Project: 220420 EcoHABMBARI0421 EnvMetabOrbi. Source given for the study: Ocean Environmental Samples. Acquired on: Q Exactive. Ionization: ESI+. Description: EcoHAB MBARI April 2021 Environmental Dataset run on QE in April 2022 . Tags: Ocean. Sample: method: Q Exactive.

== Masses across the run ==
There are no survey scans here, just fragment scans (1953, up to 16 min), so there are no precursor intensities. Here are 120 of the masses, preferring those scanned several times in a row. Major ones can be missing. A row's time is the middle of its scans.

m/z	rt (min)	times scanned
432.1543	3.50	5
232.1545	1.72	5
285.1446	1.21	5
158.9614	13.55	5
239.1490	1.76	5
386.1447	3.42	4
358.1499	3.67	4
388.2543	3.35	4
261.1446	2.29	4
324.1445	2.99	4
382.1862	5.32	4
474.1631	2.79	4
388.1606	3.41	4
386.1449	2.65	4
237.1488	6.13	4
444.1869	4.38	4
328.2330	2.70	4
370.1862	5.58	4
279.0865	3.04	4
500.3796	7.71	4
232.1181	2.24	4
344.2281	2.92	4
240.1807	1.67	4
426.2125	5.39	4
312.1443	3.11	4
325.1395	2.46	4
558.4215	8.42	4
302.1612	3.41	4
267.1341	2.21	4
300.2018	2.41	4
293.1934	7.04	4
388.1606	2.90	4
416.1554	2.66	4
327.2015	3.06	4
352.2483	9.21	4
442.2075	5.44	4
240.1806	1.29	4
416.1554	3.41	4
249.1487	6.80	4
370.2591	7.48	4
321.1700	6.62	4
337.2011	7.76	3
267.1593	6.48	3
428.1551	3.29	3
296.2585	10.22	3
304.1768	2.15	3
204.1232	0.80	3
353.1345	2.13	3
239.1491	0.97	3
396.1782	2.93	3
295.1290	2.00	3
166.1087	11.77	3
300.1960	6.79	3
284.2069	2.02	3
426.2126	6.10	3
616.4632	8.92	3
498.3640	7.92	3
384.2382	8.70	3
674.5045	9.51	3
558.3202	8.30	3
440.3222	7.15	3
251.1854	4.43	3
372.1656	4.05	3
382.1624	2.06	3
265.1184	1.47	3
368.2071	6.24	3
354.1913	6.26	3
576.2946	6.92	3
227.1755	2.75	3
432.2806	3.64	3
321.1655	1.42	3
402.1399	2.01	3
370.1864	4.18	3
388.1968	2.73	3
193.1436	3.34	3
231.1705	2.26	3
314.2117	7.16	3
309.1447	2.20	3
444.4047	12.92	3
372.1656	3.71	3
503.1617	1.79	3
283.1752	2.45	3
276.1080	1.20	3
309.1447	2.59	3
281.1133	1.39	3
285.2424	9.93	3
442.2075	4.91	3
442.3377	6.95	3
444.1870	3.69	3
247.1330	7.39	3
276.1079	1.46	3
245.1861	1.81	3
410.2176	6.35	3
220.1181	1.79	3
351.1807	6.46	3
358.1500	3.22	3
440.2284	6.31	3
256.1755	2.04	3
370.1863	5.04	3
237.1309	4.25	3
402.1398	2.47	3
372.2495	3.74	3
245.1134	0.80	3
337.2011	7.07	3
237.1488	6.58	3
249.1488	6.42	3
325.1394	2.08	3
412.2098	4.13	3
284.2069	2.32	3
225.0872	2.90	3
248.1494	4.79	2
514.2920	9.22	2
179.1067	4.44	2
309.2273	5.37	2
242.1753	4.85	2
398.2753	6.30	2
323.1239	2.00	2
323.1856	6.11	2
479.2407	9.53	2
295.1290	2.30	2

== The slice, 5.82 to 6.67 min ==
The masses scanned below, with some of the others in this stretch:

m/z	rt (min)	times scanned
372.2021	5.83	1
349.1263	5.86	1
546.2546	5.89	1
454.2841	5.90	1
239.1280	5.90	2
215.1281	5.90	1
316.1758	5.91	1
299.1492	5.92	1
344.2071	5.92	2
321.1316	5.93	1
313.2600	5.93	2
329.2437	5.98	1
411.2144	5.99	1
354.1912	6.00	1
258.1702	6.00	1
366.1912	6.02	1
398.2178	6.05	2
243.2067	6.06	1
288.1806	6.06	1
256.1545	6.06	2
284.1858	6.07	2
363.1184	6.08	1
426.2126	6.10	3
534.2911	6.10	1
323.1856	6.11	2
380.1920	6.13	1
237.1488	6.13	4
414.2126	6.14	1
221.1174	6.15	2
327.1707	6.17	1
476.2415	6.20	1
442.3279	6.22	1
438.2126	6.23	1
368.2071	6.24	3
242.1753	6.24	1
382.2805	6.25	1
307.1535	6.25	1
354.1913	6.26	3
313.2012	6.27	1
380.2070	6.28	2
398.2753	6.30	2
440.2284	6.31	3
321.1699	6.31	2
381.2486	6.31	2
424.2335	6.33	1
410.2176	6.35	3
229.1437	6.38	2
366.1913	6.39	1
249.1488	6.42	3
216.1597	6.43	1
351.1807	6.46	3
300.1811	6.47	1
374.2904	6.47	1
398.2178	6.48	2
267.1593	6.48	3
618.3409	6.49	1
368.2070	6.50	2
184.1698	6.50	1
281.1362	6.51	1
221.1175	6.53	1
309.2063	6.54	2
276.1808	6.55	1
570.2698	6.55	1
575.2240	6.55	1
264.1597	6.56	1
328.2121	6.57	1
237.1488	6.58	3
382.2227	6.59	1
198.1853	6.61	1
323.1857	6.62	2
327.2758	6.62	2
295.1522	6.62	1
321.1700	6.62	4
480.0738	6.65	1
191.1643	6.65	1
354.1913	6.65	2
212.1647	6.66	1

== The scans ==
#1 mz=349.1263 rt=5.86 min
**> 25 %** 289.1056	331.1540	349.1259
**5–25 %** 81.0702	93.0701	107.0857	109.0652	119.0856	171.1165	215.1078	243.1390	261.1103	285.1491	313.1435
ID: Likely formula C16H22O7 ([M+Na]+, ion C16H22NaO7+). Another ion of the same compound would help confirm this. Estimated probability 0.86.
Peak assignments: m/z 81.0702 C6H9+; m/z 93.0701 C7H9+; m/z 107.0857 C8H11+; m/z 109.0652 C7H9O+; m/z 119.0856 C9H11+; m/z 171.1165 C13H15+; m/z 215.1078 C14H15O2+; m/z 261.1103 C13H18NaO4+ (loss of C3H4O3); m/z 289.1056 C14H18NaO5+ (loss of C2H4O2); m/z 349.1259 precursor

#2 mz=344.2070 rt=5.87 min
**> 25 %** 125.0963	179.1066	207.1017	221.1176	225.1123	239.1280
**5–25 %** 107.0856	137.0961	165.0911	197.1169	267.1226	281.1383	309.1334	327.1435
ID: Likely formula C17H26O6 ([M+NH4]+, ion C17H30NO6+). Estimated probability 0.76.
Peak assignments: m/z 107.0856 C8H11+; m/z 125.0963 C8H13O+; m/z 137.0961 C9H13O+; m/z 165.0911 C10H13O2+; m/z 179.1066 C11H15O2+; m/z 197.1169 C11H17O3+; m/z 225.1123 C12H17O4+; m/z 239.1280 C13H19O4+; m/z 267.1226 C14H19O5+; m/z 281.1383 C15H21O5+

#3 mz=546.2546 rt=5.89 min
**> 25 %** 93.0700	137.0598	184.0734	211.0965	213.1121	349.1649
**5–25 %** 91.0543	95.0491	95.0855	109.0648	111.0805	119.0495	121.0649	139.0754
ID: Ranked ion formulas (unconfirmed): C25H40NO12+, score 0.90. Assuming C25H40NO12+: peaks explained: 349.1649 C19H25O6+, 213.1121 C11H17O4+, 211.0965 C11H15O4+, 139.0754 C8H11O2+, 137.0598 C8H9O2+, 121.0649 C8H9O+, 119.0495 C8H7O+, 111.0805 C7H11O+, 109.0648 C7H9O+, 95.0855 C7H11+, 95.0491 C6H7O+, 93.0700 C7H9+, 91.0543 C7H7+.

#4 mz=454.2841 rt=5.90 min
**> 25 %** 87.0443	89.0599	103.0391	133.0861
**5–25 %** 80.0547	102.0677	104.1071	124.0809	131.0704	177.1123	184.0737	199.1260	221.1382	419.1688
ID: Low-mass fragments fit 133.0861 C6H13O3+, 131.0704 C6H11O3+, 104.1071 C5H14NO+, 103.0391 C4H7O3+, 89.0599 C4H9O2+, 87.0443 C4H7O2+. Commonly read as 133.0861 (polyethylene glycol unit), 89.0599 (polyethylene glycol unit), though other structures fit.

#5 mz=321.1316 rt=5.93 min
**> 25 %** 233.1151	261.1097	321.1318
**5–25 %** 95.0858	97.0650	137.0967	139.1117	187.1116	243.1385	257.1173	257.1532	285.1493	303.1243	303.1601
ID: Likely formula C15H22O6 ([M+Na]+, ion C15H22NaO6+). Estimated probability 0.90.
Peak assignments: m/z 95.0858 C7H11+; m/z 97.0650 C6H9O+; m/z 137.0967 C9H13O+; m/z 139.1117 C9H15O+; m/z 187.1116 C13H15O+; m/z 233.1151 C12H18NaO3+ (loss of C3H4O3); m/z 261.1097 C13H18NaO4+ (loss of C2H4O2); m/z 321.1318 precursor

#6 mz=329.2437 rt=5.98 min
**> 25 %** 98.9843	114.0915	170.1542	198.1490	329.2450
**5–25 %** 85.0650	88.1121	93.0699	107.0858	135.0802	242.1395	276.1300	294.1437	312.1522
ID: Tentative composition C17H33N2O4+. Estimated probability 0.64.
Peak assignments: m/z 85.0650 C5H9O+; m/z 88.1121 C5H14N+; m/z 93.0699 C7H9+; m/z 107.0858 C8H11+; m/z 114.0915 C6H12NO+; m/z 135.0802 C9H11O+; m/z 170.1542 C10H20NO+; m/z 198.1490 C11H20NO2+; m/z 242.1395 C12H20NO4+ (loss of C5H13N); m/z 329.2450 precursor

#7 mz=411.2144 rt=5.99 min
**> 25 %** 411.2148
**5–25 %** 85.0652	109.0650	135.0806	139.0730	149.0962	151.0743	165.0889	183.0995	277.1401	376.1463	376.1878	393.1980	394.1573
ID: Likely formula C21H26N6O3 ([M+H]+, ion C21H27N6O3+). Estimated probability 0.85. Class: Benzene and substituted derivatives. A better scan would help confirm this.
Peak assignments: m/z 85.0652 C5H9O+; m/z 109.0650 C7H9O+; m/z 135.0806 C9H11O+; m/z 149.0962 C10H13O+; m/z 151.0743 C7H9N3O+•; m/z 165.0889 C6H9N6+; m/z 183.0995 C6H11N6O+; m/z 277.1401 C12H17N6O2+; m/z 411.2148 precursor
Chance of each structure for C21H26N6O3 [M+H]+: CC(C)(c1ccc(O)cc1)c1ccc(OCC(O)CNc2nc(N)nc(N)n2)cc1 (in silico) (0.17); other (0.83)

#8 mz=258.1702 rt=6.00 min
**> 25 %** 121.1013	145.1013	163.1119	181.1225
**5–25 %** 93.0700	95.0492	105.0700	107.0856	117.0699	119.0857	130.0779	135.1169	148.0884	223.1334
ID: Ion formula C13H24NO4+; adduct and structure open. Estimated probability 1.00.
Peak assignments: m/z 93.0700 C7H9+; m/z 95.0492 C6H7O+; m/z 105.0700 C8H9+; m/z 107.0856 C8H11+; m/z 117.0699 C9H9+; m/z 119.0857 C9H11+; m/z 121.1013 C9H13+; m/z 135.1169 C10H15+; m/z 145.1013 C11H13+; m/z 163.1119 C11H15O+; m/z 181.1225 C11H17O2+ (loss of C2H7NO2); m/z 223.1334 C13H19O3+ (loss of H2O + NH3)

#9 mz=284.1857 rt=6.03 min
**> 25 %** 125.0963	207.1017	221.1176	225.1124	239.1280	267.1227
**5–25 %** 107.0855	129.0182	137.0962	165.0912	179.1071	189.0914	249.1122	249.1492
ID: Likely formula C15H22O4 ([M+NH4]+, ion C15H26NO4+). Estimated probability 0.79.
Peak assignments: m/z 107.0855 C8H11+; m/z 125.0963 C8H13O+; m/z 129.0182 C5H5O4+; m/z 137.0962 C9H13O+; m/z 165.0912 C10H13O2+; m/z 179.1071 C11H15O2+; m/z 189.0914 C12H13O2+; m/z 207.1017 C12H15O3+; m/z 221.1176 C13H17O3+; m/z 225.1124 C12H17O4+ (loss of C3H9N); m/z 239.1280 C13H19O4+ (loss of C2H7N); m/z 249.1492 C15H21O3+ (loss of H2O + NH3)

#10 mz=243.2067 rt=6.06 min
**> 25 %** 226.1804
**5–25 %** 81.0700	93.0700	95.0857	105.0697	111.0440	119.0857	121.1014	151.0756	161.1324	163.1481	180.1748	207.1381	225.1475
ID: Ion formula C13H27N2O2+; adduct and structure open. Estimated probability 0.99.
Peak assignments: m/z 81.0700 C6H9+; m/z 93.0700 C7H9+; m/z 95.0857 C7H11+; m/z 105.0697 C8H9+; m/z 111.0440 C6H7O2+; m/z 119.0857 C9H11+; m/z 121.1014 C9H13+; m/z 161.1324 C12H17+; m/z 163.1481 C12H19+; m/z 180.1748 C12H22N+ (loss of CH5NO2); m/z 226.1804 C13H24NO2+ (loss of NH3)

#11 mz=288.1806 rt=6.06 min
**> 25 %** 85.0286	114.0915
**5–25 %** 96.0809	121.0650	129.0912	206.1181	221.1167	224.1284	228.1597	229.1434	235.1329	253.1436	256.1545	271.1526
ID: Ion formula C14H26NO5+; adduct and structure open. Estimated probability 1.00.
Peak assignments: m/z 85.0286 C4H5O2+; m/z 96.0809 C6H10N+; m/z 114.0915 C6H12NO+; m/z 121.0650 C8H9O+; m/z 129.0912 C7H13O2+; m/z 206.1181 C12H16NO2+; m/z 221.1167 C13H17O3+; m/z 224.1284 C12H18NO3+; m/z 228.1597 C12H22NO3+ (loss of C2H4O2); m/z 229.1434 C12H21O4+ (loss of C2H5NO); m/z 235.1329 C14H19O3+ (loss of 2 H2O + NH3); m/z 253.1436 C14H21O4+ (loss of H2O + NH3); m/z 256.1545 C13H22NO4+ (loss of CH4O)

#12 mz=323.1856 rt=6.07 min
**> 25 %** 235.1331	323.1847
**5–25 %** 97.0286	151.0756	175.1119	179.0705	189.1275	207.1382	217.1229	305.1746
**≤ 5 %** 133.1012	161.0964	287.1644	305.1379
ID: Ion formula C18H27O5+; adduct and structure open. Estimated probability 1.00.
Peak assignments: m/z 97.0286 C5H5O2+; m/z 151.0756 C9H11O2+; m/z 175.1119 C12H15O+; m/z 179.0705 C10H11O3+; m/z 189.1275 C13H17O+; m/z 207.1382 C13H19O2+; m/z 217.1229 C14H17O2+; m/z 235.1331 C14H19O3+ (loss of C4H8O2); m/z 305.1746 C18H25O4+ (loss of H2O); m/z 323.1847 precursor

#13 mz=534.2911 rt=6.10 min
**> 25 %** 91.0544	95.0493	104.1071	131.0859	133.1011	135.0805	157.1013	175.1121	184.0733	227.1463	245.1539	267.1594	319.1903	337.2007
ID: Ranked ion formulas (unconfirmed): C25H44NO11+, score 0.83. Assuming C25H44NO11+: assigned ions: 337.2007 C19H29O5+, 267.1594 C15H23O4+, 245.1539 C16H21O2+, 175.1121 C12H15O+, 157.1013 C12H13+, 135.0805 C9H11O+, 133.1011 C10H13+, 131.0859 C10H11+, 95.0493 C6H7O+, 91.0544 C7H7+.

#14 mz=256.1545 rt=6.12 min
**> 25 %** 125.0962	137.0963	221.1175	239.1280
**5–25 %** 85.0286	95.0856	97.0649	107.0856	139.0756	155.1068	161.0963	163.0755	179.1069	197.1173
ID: Ion formula C13H22NO4+; adduct and structure open. Estimated probability 1.00.
Peak assignments: m/z 85.0286 C4H5O2+; m/z 95.0856 C7H11+; m/z 97.0649 C6H9O+; m/z 107.0856 C8H11+; m/z 125.0962 C8H13O+; m/z 137.0963 C9H13O+; m/z 139.0756 C8H11O2+; m/z 155.1068 C9H15O2+; m/z 161.0963 C11H13O+; m/z 163.0755 C10H11O2+; m/z 179.1069 C11H15O2+ (loss of C2H7NO2); m/z 197.1173 C11H17O3+ (loss of C2H5NO); m/z 221.1175 C13H17O3+ (loss of H2O + NH3); m/z 239.1280 C13H19O4+ (loss of NH3)

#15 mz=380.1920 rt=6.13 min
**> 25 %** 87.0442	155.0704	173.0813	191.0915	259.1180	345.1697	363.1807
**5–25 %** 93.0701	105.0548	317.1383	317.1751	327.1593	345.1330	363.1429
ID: Tentatively CC(O)CC(=O)OC(C)CC(=O)OC(C)CC(=O)OC(C)CC(=O)O (C16H26O9, [M+NH4]+). Estimated probability 0.67. Class: Carboxylic acids and derivatives.
Peak assignments: m/z 87.0442 C4H7O2+; m/z 93.0701 C7H9+; m/z 105.0548 C4H9O3+; m/z 155.0704 C8H11O3+; m/z 173.0813 C8H13O4+; m/z 191.0915 C8H15O5+; m/z 259.1180 C12H19O6+
Chance of each structure for C16H26O9 [M+NH4]+: CC(O)CC(=O)OC(C)CC(=O)OC(C)CC(=O)OC(C)CC(=O)O (0.67); other (0.33)

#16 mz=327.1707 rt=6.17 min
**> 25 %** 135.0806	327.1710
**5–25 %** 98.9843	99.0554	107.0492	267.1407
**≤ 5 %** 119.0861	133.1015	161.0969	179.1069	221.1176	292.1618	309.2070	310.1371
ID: Likely formula C19H22N2O3 ([M+H]+, ion C19H23N2O3+). Estimated probability 0.91.
Peak assignments: m/z 99.0554 C4H7N2O+; m/z 107.0492 C7H7O+; m/z 135.0806 C9H11O+; m/z 327.1710 precursor

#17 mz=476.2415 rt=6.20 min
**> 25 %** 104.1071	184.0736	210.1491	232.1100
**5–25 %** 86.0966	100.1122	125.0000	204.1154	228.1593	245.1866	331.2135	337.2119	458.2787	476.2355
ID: Tentatively the lipid LPC 14:4;O (C22H38NO8P, [M+H]+). Estimated probability 0.52.
Peak assignments: m/z 86.0966 C5H12N+; m/z 100.1122 C6H14N+; m/z 104.1071 C5H14NO+; m/z 125.0000 C2H6O4P+; m/z 184.0736 C5H15NO4P+; m/z 210.1491 C12H20NO2+; m/z 228.1593 C12H22NO3+; m/z 232.1100 C10H19NO3P+

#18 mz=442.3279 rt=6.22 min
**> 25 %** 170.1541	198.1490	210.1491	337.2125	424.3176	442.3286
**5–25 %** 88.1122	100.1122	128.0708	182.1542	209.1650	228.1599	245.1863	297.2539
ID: Likely formula C23H43N3O5 ([M+H]+, ion C23H44N3O5+). Estimated probability 0.89.
Peak assignments: m/z 88.1122 C5H14N+; m/z 100.1122 C6H14N+; m/z 128.0708 C6H10NO2+; m/z 170.1541 C10H20NO+; m/z 182.1542 C11H20NO+; m/z 198.1490 C11H20NO2+; m/z 209.1650 C12H21N2O+; m/z 210.1491 C12H20NO2+; m/z 228.1599 C12H22NO3+; m/z 245.1863 C12H25N2O3+; m/z 297.2539 C17H33N2O2+; m/z 424.3176 C23H42N3O4+ (loss of H2O); m/z 442.3286 precursor

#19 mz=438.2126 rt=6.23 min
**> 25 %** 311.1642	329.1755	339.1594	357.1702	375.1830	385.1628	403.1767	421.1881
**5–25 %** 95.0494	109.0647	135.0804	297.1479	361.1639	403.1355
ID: Likely formula C22H28O8 ([M+NH4]+, ion C22H32NO8+). Estimated probability 0.95.
Peak assignments: m/z 95.0494 C6H7O+; m/z 109.0647 C7H9O+; m/z 135.0804 C9H11O+; m/z 297.1479 C19H21O3+; m/z 311.1642 C20H23O3+; m/z 329.1755 C20H25O4+; m/z 339.1594 C21H23O4+; m/z 357.1702 C21H25O5+; m/z 361.1639 C20H25O6+ (loss of C2H7NO2)

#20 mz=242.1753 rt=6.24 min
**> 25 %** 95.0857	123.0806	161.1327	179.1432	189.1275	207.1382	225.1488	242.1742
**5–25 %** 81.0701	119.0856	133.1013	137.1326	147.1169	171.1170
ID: Ion formula C13H24NO3+; adduct and structure open. Estimated probability 0.99.
Peak assignments: m/z 81.0701 C6H9+; m/z 95.0857 C7H11+; m/z 119.0856 C9H11+; m/z 123.0806 C8H11O+; m/z 133.1013 C10H13+; m/z 137.1326 C10H17+; m/z 147.1169 C11H15+; m/z 161.1327 C12H17+; m/z 171.1170 C13H15+; m/z 179.1432 C12H19O+ (loss of CH5NO2); m/z 189.1275 C13H17O+ (loss of 2 H2O + NH3); m/z 207.1382 C13H19O2+ (loss of H2O + NH3); m/z 225.1488 C13H21O3+ (loss of NH3); m/z 242.1742 precursor

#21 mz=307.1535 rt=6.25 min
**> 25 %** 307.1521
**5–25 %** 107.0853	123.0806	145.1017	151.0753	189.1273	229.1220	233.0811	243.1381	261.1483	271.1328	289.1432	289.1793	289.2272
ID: Neutral losses: H2O to 289.1432, 2 H2O to 271.1328, CH2O2 to 261.1483, CH2O2 + H2O to 243.1381. Low-mass fragments fit 145.1017 C11H13+, 123.0806 C8H11O+, 107.0853 C8H11+.

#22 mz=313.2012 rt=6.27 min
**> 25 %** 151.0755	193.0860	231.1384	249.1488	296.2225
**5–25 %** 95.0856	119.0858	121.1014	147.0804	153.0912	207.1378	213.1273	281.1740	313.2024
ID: Likely formula C17H28O5 ([M+H]+, ion C17H29O5+). Estimated probability 0.79.
Peak assignments: m/z 95.0856 C7H11+; m/z 119.0858 C9H11+; m/z 121.1014 C9H13+; m/z 147.0804 C10H11O+; m/z 151.0755 C9H11O2+; m/z 153.0912 C9H13O2+; m/z 207.1378 C13H19O2+; m/z 213.1273 C15H17O+; m/z 231.1384 C15H19O2+; m/z 249.1488 C15H21O3+; m/z 281.1740 C16H25O4+ (loss of CH4O); m/z 313.2024 precursor
Chance of each structure for C17H28O5 [M+H]+: Arteether, CCOC1OC2OC3(C)CCC4C(C)CCC(C1C)C24OO3 (0.11); methyl 9-(2-methoxy-3,4-dimethyl-5-oxofuran-2-yl)nonanoate, COC(=O)CCCCCCCCC1(OC)OC(=O)C(C)=C1C (0.10); other (0.79)

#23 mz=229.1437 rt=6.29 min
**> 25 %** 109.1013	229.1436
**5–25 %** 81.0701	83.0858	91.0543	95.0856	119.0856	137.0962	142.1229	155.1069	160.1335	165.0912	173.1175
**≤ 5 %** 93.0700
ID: Likely formula C12H20O4 ([M+H]+, ion C12H21O4+). Estimated probability 0.89.
Peak assignments: m/z 81.0701 C6H9+; m/z 83.0858 C6H11+; m/z 91.0543 C7H7+; m/z 93.0700 C7H9+; m/z 95.0856 C7H11+; m/z 109.1013 C8H13+; m/z 119.0856 C9H11+; m/z 137.0962 C9H13O+ (loss of C3H8O3); m/z 155.1069 C9H15O2+ (loss of C3H6O2); m/z 165.0912 C10H13O2+; m/z 173.1175 C9H17O3+ (loss of C3H4O); m/z 229.1436 precursor

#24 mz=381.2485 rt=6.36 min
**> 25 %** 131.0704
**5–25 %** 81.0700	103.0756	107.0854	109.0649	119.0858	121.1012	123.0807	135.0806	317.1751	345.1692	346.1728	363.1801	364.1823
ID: Tentative composition C18H37O8+. Estimated probability 0.59.
Peak assignments: m/z 81.0700 C6H9+; m/z 103.0756 C5H11O2+; m/z 107.0854 C8H11+; m/z 109.0649 C7H9O+; m/z 119.0858 C9H11+; m/z 121.1012 C9H13+; m/z 123.0807 C8H11O+; m/z 131.0704 C6H11O3+; m/z 135.0806 C9H11O+

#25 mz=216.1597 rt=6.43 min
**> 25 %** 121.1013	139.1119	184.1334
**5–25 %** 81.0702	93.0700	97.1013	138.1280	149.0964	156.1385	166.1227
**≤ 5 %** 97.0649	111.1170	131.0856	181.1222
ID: Likely formula C11H21NO3 ([M+H]+, ion C11H22NO3+). Estimated probability 1.00. Class: Fatty Acyls.
Peak assignments: m/z 81.0702 C6H9+; m/z 93.0700 C7H9+; m/z 97.0649 C6H9O+; m/z 97.1013 C7H13+; m/z 111.1170 C8H15+; m/z 121.1013 C9H13+; m/z 131.0856 C10H11+; m/z 138.1280 C9H16N+ (loss of C2H6O3); m/z 139.1119 C9H15O+ (loss of C2H7NO2); m/z 149.0964 C10H13O+; m/z 156.1385 C9H18NO+ (loss of C2H4O2); m/z 166.1227 C10H16NO+; m/z 181.1222 C11H17O2+ (loss of H2O + NH3); m/z 184.1334 C10H18NO2+ (loss of CH4O)

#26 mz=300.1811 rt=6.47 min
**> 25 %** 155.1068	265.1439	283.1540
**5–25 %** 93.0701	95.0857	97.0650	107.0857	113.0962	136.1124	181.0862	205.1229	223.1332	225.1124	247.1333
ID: Likely formula C15H22O5 ([M+NH4]+, ion C15H26NO5+). Estimated probability 0.98.
Peak assignments: m/z 93.0701 C7H9+; m/z 95.0857 C7H11+; m/z 97.0650 C6H9O+; m/z 107.0857 C8H11+; m/z 113.0962 C7H13O+; m/z 155.1068 C9H15O2+; m/z 181.0862 C10H13O3+; m/z 205.1229 C13H17O2+; m/z 223.1332 C13H19O3+ (loss of C2H7NO2); m/z 225.1124 C12H17O4+ (loss of C3H9NO); m/z 247.1333 C15H19O3+ (loss of 2 H2O + NH3); m/z 265.1439 C15H21O4+ (loss of H2O + NH3); m/z 283.1540 C15H23O5+ (loss of NH3)

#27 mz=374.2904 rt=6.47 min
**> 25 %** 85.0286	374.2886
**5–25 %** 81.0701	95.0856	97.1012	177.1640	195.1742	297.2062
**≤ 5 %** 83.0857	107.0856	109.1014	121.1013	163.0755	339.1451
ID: acylcarnitine; CAR 13:0;O; C20H39NO5; [M+H]+.
Peak assignments: m/z 81.0701 C6H9+; m/z 83.0857 C6H11+; m/z 85.0286 C4H5O2+; m/z 95.0856 C7H11+; m/z 97.1012 C7H13+; m/z 107.0856 C8H11+; m/z 109.1014 C8H13+; m/z 121.1013 C9H13+; m/z 163.0755 C10H11O2+; m/z 177.1640 C13H21+; m/z 195.1742 C13H23O+; m/z 297.2062 C17H29O4+; m/z 374.2886 precursor

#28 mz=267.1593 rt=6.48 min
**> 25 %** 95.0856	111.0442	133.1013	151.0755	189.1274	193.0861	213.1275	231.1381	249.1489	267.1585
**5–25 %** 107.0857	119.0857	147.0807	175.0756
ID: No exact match. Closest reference: parthenolide, C=C1C(=O)OC2C1CCC(C)=CCCC1(C)OC21 ([M+H]+ 249.1485), shifted by +18.0106 (+H2O). Ion formula C15H23O4+. The link is tentative.
Peak assignments: m/z 95.0856 C7H11+; m/z 107.0857 C8H11+; m/z 119.0857 C9H11+; m/z 133.1013 C10H13+; m/z 147.0807 C10H11O+; m/z 151.0755 C9H11O2+; m/z 189.1274 C13H17O+ (loss of C2H6O3); m/z 193.0861 C11H13O3+ (loss of C4H10O); m/z 213.1275 C15H17O+ (loss of 3 H2O); m/z 231.1381 C15H19O2+ (loss of 2 H2O); m/z 249.1489 C15H21O3+ (loss of H2O); m/z 267.1585 precursor

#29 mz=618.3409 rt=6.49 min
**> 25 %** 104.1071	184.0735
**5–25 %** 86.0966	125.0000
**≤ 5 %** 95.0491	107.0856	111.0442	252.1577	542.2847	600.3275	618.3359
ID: Likely formula C30H52NO10P ([M+H]+, ion C30H53NO10P+). Estimated probability 0.73. Class: Glycerophospholipids.
Peak assignments: m/z 86.0966 C5H12N+; m/z 104.1071 C5H14NO+; m/z 125.0000 C2H6O4P+; m/z 184.0735 C5H15NO4P+; m/z 618.3359 precursor

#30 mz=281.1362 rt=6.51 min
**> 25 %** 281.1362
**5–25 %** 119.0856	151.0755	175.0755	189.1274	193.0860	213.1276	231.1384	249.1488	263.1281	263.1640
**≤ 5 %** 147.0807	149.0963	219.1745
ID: Tentative composition C13H22NaO5+. The call may need more than this one scan. Estimated probability 0.58.
Peak assignments: m/z 119.0856 C9H11+; m/z 147.0807 C10H11O+; m/z 149.0963 C10H13O+; m/z 151.0755 C9H11O2+; m/z 175.0755 C11H11O2+; m/z 189.1274 C13H17O+; m/z 193.0860 C11H13O3+; m/z 281.1362 precursor

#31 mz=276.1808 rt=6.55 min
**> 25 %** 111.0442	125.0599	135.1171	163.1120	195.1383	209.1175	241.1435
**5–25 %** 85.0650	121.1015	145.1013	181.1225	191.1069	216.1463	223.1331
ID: Likely formula C13H22O5 ([M+NH4]+, ion C13H26NO5+). Estimated probability 0.98.
Peak assignments: m/z 85.0650 C5H9O+; m/z 111.0442 C6H7O2+; m/z 121.1015 C9H13+; m/z 125.0599 C7H9O2+; m/z 135.1171 C10H15+; m/z 145.1013 C11H13+; m/z 163.1120 C11H15O+; m/z 181.1225 C11H17O2+; m/z 191.1069 C12H15O2+; m/z 195.1383 C12H19O2+; m/z 209.1175 C12H17O3+; m/z 223.1331 C13H19O3+ (loss of 2 H2O + NH3); m/z 241.1435 C13H21O4+ (loss of H2O + NH3)

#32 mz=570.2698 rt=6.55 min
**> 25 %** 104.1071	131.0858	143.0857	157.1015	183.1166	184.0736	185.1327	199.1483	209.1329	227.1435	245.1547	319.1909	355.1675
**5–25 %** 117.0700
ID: Low-mass fragments fit 157.1015 C12H13+, 143.0857 C11H11+, 131.0858 C10H11+, 117.0700 C9H9+, 104.1071 C5H14NO+. Commonly read as 104.1071 (choline), though other structures fit.

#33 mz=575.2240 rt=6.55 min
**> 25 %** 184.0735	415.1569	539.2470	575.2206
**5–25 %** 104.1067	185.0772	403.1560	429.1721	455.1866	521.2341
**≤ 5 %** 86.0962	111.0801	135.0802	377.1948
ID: Neutral losses: HCl to 539.2470. Low-mass fragments fit 104.1067 C5H14NO+.

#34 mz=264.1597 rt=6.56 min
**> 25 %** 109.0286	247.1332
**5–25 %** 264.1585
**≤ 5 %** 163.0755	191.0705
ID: Ion formula C15H22NO3+; adduct and structure open. Estimated probability 0.99.
Peak assignments: m/z 109.0286 C6H5O2+; m/z 247.1332 C15H19O3+ (loss of NH3); m/z 264.1585 precursor

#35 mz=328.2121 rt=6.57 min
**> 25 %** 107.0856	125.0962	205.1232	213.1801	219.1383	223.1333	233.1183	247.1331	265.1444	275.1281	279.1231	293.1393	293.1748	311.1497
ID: Likely formula C17H26O5 ([M+NH4]+, ion C17H30NO5+). Estimated probability 0.84.
Peak assignments: m/z 107.0856 C8H11+; m/z 125.0962 C8H13O+; m/z 219.1383 C14H19O2+; m/z 223.1333 C13H19O3+; m/z 233.1183 C14H17O3+; m/z 247.1331 C15H19O3+; m/z 265.1444 C15H21O4+; m/z 293.1748 C17H25O4+ (loss of H2O + NH3)

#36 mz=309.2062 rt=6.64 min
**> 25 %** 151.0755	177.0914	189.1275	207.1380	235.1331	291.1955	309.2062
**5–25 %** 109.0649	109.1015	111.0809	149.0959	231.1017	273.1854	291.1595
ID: Ion formula C18H29O4+; adduct and structure open. Another ion of the same compound would help confirm this. Estimated probability 0.98.
Peak assignments: m/z 109.0649 C7H9O+; m/z 109.1015 C8H13+; m/z 111.0809 C7H11O+; m/z 149.0959 C10H13O+; m/z 151.0755 C9H11O2+; m/z 177.0914 C11H13O2+; m/z 189.1275 C13H17O+; m/z 207.1380 C13H19O2+; m/z 235.1331 C14H19O3+ (loss of C4H10O); m/z 273.1854 C18H25O2+ (loss of 2 H2O); m/z 291.1955 C18H27O3+ (loss of H2O); m/z 309.2062 precursor

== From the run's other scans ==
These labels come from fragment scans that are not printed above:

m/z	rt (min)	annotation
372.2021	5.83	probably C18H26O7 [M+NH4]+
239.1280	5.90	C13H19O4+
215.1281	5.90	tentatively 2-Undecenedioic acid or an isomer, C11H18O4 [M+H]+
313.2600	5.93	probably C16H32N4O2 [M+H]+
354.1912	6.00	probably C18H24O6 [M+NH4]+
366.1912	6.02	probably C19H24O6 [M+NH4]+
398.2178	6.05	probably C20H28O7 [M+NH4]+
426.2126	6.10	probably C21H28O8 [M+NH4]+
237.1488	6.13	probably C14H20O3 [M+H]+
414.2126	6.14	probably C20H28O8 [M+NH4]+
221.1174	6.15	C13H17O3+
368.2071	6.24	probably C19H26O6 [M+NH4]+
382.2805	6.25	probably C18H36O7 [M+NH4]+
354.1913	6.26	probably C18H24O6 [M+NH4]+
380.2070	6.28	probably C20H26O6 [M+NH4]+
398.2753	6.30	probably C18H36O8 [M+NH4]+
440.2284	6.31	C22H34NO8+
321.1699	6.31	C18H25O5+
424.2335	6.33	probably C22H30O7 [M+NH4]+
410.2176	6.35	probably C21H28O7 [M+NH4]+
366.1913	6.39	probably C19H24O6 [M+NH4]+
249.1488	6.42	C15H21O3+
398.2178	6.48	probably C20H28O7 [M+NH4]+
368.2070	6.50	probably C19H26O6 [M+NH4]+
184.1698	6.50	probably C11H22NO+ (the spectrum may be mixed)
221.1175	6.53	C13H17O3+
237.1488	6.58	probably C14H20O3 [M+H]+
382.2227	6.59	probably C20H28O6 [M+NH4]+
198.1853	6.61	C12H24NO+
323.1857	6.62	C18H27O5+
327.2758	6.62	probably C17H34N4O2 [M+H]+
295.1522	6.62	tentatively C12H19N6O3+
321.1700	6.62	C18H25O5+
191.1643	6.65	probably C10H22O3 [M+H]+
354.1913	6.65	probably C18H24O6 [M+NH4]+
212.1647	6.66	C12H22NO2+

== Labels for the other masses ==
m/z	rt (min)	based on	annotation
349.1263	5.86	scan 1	probably C16H22O7 [M+Na]+
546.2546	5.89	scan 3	no label
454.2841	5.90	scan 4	no label
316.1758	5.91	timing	probably [M+NH4]+ of the molecule that gives 321.1316 (C15H22O6)
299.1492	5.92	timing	probably [M+H]+ of the molecule that gives 321.1316 (C15H22O6)
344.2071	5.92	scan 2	probably C17H26O6 [M+NH4]+
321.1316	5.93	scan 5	probably C15H22O6 [M+Na]+
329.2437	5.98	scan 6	tentatively C17H33N2O4+
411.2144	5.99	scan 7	probably C21H26N6O3 [M+H]+
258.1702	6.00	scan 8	C13H24NO4+
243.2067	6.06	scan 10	C13H27N2O2+
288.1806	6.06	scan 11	C14H26NO5+
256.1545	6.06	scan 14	C13H22NO4+
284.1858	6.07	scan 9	probably C15H22O4 [M+NH4]+
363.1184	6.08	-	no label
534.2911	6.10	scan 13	no label
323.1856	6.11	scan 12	C18H27O5+
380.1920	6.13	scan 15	tentatively CC(O)CC(=O)OC(C)CC(=O)OC(C)CC(=O)OC(C)CC(=O)O, C16H26O9 [M+NH4]+
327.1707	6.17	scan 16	probably C19H22N2O3 [M+H]+
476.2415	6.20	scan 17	tentatively LPC 14:4;O, C22H38NO8P [M+H]+
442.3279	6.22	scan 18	probably C23H43N3O5 [M+H]+
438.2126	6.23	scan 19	probably C22H28O8 [M+NH4]+
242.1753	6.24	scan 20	C13H24NO3+
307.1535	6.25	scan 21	no label
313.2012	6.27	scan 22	probably C17H28O5 [M+H]+
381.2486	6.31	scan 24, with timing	probably [M+H]+ of the molecule that gives 398.2753 (C18H36O8)
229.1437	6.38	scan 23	probably C12H20O4 [M+H]+
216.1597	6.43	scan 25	probably C11H21NO3 [M+H]+
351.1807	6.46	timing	probably [M+H]+ of the molecule that gives 368.2070 (C19H26O6)
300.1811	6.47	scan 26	probably C15H22O5 [M+NH4]+
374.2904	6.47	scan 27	CAR 13:0;O, C20H39NO5 [M+H]+
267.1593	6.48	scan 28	C15H23O4+
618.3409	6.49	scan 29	probably C30H52NO10P [M+H]+
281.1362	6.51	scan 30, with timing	probably [M+Na]+ of the molecule that gives 276.1808 (C13H22O5)
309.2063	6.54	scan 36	probably C18H29O4+
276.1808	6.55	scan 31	probably C13H22O5 [M+NH4]+
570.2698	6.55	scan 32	no label
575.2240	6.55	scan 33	no label
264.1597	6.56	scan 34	C15H22NO3+
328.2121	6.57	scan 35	probably C17H26O5 [M+NH4]+
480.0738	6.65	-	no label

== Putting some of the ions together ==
- At 5.93 min, 3 masses probably come from one molecule, C15H22O6: 321.1316 [M+Na]+, 299.1492 [M+H]+ and 316.1758 [M+NH4]+.
- At 6.30 min, 2 masses probably come from one molecule, C18H36O8: 398.2753 [M+NH4]+ and 381.2486 [M+H]+.
- At 6.50 min, 2 masses probably come from one molecule, C19H26O6: 368.2070 [M+NH4]+ and 351.1807 [M+H]+.
- At 6.55 min, 2 masses probably come from one molecule, C13H22O5: 276.1808 [M+NH4]+ and 281.1362 [M+Na]+.